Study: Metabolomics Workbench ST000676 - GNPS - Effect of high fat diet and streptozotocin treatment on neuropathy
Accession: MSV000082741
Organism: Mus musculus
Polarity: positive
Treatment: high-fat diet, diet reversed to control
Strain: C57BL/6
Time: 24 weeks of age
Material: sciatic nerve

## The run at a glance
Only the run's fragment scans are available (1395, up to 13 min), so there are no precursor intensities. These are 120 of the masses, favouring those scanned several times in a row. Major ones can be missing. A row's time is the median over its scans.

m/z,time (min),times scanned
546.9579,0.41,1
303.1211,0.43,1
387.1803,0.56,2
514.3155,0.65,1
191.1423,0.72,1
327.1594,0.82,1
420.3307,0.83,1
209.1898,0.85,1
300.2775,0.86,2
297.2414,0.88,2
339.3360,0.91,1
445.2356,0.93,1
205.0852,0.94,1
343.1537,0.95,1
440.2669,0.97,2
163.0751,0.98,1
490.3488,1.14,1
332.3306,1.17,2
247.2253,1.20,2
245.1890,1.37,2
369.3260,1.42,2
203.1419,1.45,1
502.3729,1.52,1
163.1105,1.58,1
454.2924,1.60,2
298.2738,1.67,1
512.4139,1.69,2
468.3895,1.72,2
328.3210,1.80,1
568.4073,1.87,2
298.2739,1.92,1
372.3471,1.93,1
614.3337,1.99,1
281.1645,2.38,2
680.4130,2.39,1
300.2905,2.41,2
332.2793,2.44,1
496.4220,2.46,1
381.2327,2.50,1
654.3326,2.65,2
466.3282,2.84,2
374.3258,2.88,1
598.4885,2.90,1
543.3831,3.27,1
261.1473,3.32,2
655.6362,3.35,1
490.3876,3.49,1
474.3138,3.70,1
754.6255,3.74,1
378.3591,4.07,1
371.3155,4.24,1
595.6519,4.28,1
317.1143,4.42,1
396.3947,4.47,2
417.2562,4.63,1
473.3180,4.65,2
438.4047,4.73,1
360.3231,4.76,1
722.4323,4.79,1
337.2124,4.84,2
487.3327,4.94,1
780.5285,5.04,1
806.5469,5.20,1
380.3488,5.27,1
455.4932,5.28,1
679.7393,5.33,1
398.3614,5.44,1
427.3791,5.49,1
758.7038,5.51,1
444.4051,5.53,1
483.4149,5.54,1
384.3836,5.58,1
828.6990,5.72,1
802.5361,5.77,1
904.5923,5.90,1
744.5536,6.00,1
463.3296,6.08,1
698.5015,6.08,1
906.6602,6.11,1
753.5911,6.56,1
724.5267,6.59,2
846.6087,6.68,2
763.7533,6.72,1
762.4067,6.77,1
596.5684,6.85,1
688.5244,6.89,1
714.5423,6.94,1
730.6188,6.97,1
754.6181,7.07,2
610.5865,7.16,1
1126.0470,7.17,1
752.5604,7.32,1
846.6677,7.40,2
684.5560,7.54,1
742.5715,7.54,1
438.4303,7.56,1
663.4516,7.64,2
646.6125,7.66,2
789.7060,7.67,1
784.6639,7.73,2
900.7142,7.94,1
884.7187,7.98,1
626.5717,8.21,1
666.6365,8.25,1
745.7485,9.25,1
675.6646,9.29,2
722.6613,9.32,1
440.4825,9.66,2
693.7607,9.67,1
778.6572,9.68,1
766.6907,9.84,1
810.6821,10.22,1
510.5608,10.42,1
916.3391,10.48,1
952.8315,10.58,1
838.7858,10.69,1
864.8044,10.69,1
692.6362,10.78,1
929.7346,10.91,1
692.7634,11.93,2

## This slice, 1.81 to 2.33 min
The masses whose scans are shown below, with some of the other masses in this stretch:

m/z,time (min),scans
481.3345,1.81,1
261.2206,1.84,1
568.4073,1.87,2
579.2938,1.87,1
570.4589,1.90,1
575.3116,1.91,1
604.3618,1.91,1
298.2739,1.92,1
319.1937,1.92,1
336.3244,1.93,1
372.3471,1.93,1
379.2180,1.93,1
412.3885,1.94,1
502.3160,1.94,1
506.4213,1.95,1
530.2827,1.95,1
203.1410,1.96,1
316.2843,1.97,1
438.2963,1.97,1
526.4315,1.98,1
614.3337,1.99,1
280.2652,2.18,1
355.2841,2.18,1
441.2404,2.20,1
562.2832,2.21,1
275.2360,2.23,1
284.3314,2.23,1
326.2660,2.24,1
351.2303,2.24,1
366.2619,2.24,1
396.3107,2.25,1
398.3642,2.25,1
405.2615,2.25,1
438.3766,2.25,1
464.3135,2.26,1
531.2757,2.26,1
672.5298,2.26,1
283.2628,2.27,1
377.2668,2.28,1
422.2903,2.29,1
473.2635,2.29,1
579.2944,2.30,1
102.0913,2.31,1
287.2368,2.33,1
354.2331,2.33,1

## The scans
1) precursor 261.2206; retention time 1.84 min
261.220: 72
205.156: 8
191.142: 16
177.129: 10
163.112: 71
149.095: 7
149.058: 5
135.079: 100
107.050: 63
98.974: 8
Composition C18H29O+; not identified further. (p = 0.96).
Peak assignments:
  107.050: C7H7O+ (C11H22 lost)
  135.079: C9H11O+ (C9H18 lost)
  149.095: C10H13O+ (C8H16 lost)
  163.112: C11H15O+ (C7H14 lost)
  191.142: C13H19O+ (C5H10 lost)
  261.220: precursor

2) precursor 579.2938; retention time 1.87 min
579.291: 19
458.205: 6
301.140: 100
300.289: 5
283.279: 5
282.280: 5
Composition C32H44NaO8+; not identified further. (p = 0.93).
Peak assignments:
  301.140: C16H22NaO4+
  579.291: precursor

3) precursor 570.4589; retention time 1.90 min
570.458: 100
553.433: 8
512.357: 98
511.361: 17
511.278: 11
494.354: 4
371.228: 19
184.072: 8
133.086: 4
Ion C29H64NO9+, likely [M+NH4]+ of C29H60O9; structure open.

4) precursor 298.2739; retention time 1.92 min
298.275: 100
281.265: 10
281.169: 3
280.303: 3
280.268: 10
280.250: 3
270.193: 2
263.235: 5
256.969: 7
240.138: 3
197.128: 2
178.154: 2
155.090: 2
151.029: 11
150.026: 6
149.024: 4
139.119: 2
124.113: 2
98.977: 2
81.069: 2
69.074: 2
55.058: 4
Composition C18H36NO2+; not identified further.

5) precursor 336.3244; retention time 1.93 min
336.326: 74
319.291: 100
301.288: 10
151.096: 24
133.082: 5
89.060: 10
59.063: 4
Best ion formula, uncertain: C22H42NO+. A better scan would help confirm this. Much of the strong signal is not assigned to this ion.

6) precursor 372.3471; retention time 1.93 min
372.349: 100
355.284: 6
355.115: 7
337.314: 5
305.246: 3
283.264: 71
Composition C22H46NO3+; not identified further. (p = 0.97).
Peak assignments:
  283.264: C18H35O2+ (C4H11NO lost)
  372.349: precursor

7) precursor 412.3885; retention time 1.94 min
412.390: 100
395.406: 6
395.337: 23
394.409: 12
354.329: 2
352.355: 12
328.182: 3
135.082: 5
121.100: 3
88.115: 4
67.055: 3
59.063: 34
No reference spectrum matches. Formula: undetermined. Fragments with one fitting formula: 121.100 C9H13+, 67.055 C5H7+.

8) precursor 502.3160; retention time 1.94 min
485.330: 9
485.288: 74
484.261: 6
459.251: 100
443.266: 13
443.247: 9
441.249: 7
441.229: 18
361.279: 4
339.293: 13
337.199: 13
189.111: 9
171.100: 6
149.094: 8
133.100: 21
Best ion formula, uncertain: C29H44NO6+. This ion alone may not settle the call. (p = 0.54).
Peak assignments:
  133.100: C10H13+
  189.111: C9H17O4+
  337.199: C19H29O5+ (C10H15NO lost)
  339.293: C24H37N+•
  443.266: C26H37NO5+•
  485.288: C29H41O6+ (NH3 lost)

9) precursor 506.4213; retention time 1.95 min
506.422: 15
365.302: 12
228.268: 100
Best ion formula, uncertain: C31H56NO4+. A better scan would help confirm this. (p = 0.70).
Peak assignments:
  228.268: C15H34N+
  506.422: precursor

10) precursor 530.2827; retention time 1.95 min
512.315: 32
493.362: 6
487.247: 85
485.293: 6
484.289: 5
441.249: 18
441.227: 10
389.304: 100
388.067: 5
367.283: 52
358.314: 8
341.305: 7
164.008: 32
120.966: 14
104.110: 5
Ion C24H46NNaO8P+, likely [M+Na]+ of C24H46NO8P; structure open. (p = 0.78). Likely class: Glycerophospholipids.
Peak assignments:
  164.008: C2H8NNaO4P+
  341.305: C21H41O3+ (C3H5NNaO5P lost)
  389.304: C23H42NaO3+ (CH4NO5P lost)

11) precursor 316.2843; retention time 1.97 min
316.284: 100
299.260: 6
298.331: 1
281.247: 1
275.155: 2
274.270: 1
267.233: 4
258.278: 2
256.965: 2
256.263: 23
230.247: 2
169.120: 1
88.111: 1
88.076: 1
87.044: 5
Best ion formula, uncertain: C18H38NO3+. This ion alone may not settle the call. (p = 0.69).
Peak assignments:
  87.044: C4H7O2+
  88.076: C4H10NO+
  88.111: C5H14N+
  230.247: C14H32NO+ (C4H6O2 lost)
  256.263: C16H34NO+ (C2H4O2 lost)
  258.278: C16H36NO+ (C2H2O2 lost)
  281.247: C18H33O2+ (H2O + NH3 lost)
  316.284: precursor

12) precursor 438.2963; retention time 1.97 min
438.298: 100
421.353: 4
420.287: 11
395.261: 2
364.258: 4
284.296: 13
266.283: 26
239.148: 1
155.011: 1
Tentative: LPE O-16:1 (C21H44NO6P, [M+H]+). Belongs to ether lysophosphatidylethanolamine.
Peak assignments:
  155.011: C3H8O5P+
  266.283: C18H36N+ (C3H9O6P lost)
  284.296: C18H38NO+ (C3H7O5P lost)
  420.287: C21H43NO5P+ (H2O lost)
  438.298: precursor

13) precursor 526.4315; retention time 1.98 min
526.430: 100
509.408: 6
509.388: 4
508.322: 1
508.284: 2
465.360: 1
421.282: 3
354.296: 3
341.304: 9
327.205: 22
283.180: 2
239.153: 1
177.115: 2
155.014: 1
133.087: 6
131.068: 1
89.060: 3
Composition C27H60NO8+; not identified further. A better scan would help confirm this.

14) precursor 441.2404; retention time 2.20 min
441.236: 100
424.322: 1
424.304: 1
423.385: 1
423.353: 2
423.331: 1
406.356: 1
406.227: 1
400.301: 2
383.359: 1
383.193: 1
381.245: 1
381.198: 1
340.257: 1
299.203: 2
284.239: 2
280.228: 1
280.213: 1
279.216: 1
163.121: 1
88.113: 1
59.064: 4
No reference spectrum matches. Formula: undetermined. Fragments with one fitting formula: 88.113 C5H14N+.

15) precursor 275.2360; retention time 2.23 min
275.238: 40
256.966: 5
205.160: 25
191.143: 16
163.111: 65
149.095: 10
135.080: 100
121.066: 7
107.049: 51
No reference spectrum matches. Formula candidates: C19H31O+ 0.82. If C19H31O+: peaks explained: 191.143 C13H19O+, 163.111 C11H15O+, 135.080 C9H11O+, 121.066 C8H9O+, 107.049 C7H7O+.

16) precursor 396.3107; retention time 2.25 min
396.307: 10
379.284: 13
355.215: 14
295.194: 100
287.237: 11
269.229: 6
Composition C23H42NO4+; not identified further. Much of the strong signal is not assigned to this ion.

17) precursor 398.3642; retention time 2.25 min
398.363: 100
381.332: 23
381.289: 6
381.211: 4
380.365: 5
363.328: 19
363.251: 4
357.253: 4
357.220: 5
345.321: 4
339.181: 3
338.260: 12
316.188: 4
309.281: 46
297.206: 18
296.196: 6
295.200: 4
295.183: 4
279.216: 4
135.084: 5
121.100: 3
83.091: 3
Best ion formula, uncertain: C24H48NO3+. A better scan would help confirm this.

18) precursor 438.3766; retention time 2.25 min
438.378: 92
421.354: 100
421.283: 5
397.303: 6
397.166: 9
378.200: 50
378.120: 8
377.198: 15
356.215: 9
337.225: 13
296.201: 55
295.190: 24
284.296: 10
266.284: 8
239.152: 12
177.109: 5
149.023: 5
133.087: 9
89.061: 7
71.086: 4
Composition C23H52NO6+; not identified further. A better scan would help confirm this.

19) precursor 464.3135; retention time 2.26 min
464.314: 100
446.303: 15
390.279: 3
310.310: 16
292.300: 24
Lipid LPE O-18:2 (C23H46NO6P, [M+H]+); chains and positions are not fixed. (p = 0.95).
Peak assignments:
  292.300: C20H38N+ (C3H9O6P lost)
  310.310: C20H40NO+ (C3H7O5P lost)
  446.303: C23H45NO5P+ (H2O lost)
  464.314: precursor

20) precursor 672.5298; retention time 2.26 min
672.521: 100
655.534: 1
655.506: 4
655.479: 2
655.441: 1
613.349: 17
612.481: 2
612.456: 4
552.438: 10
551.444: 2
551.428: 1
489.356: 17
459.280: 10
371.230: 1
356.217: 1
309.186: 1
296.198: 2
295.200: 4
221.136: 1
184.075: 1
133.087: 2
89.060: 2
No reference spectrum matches. Formula: undetermined. Neutral losses: NH3 to 655.506. Fragments with one fitting formula: 89.060 C4H9O2+.

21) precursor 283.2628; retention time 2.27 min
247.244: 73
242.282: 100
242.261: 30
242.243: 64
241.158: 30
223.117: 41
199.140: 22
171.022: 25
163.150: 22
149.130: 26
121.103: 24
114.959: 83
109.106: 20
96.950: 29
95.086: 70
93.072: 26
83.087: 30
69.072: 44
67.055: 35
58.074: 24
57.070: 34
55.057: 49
Composition C18H35O2+; not identified further.

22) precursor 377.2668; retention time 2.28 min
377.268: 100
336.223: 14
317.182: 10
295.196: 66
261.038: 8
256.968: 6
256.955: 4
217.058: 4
Best ion formula, uncertain: C21H38NaO4+. This ion alone may not settle the call.

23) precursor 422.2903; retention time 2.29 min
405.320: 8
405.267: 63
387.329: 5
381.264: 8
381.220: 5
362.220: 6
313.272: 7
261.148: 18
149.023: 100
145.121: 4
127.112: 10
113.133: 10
Best ion formula, uncertain: C24H40NO5+. (p = 0.88).
Peak assignments:
  113.133: C8H17+
  127.112: C8H15O+
  149.023: C8H5O3+
  261.148: C16H21O3+ (C8H19NO2 lost)
  313.272: C19H37O3+ (C5H3NO2 lost)
  381.264: C22H37O5+ (C2H3N lost)

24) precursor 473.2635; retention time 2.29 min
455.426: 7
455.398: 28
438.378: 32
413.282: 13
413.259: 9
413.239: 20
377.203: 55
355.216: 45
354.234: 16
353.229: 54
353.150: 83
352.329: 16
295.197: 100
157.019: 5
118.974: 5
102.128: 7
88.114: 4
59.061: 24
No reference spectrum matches. Formula: undetermined. Fragments with one fitting formula: 102.128 C6H16N+, 59.061 C2H7N2+.

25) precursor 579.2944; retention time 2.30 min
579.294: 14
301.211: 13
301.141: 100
Best ion formula, uncertain: C32H44NaO8+. A better scan would help confirm this. (p = 0.83).
Peak assignments:
  301.141: C16H22NaO4+
  579.294: precursor

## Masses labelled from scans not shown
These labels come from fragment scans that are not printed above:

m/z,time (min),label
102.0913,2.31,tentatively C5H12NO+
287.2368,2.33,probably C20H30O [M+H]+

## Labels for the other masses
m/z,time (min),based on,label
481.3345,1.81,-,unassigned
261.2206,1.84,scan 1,C18H29O+
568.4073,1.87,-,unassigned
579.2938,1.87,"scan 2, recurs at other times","C32H44NaO8+ (perhaps background, or a peak's tail)"
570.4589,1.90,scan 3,probably C29H60O9 [M+NH4]+
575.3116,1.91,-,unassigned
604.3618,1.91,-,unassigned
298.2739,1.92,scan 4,probably C18H36NO2+
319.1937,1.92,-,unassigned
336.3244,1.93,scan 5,tentatively C22H42NO+ (the spectrum may be mixed)
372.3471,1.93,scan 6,C22H46NO3+
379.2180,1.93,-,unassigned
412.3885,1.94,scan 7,unassigned
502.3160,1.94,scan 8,tentatively C29H44NO6+
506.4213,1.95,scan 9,tentatively C31H56NO4+
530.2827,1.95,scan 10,probably C24H46NO8P [M+Na]+
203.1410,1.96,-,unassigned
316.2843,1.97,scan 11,tentatively C18H38NO3+
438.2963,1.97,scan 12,"tentatively LPE O-16:1 or an isomer, C21H44NO6P [M+H]+"
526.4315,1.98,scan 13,probably C27H60NO8+
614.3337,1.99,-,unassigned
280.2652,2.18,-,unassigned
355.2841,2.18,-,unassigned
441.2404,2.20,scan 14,unassigned
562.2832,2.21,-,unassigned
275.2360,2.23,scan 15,unassigned
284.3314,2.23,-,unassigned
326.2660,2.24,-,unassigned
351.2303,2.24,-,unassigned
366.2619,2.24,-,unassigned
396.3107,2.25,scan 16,probably C23H42NO4+ (the spectrum may be mixed)
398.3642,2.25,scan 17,tentatively C24H48NO3+
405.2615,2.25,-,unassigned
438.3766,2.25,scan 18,probably C23H52NO6+
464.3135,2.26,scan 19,"LPE O-18:2, C23H46NO6P [M+H]+"
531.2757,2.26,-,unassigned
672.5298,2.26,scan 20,unassigned
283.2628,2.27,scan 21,probably C18H35O2+
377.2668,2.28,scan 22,tentatively C21H38NaO4+
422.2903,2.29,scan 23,tentatively C24H40NO5+
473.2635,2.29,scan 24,unassigned
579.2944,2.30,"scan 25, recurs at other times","tentatively C32H44NaO8+ (perhaps background, or a peak's tail)"
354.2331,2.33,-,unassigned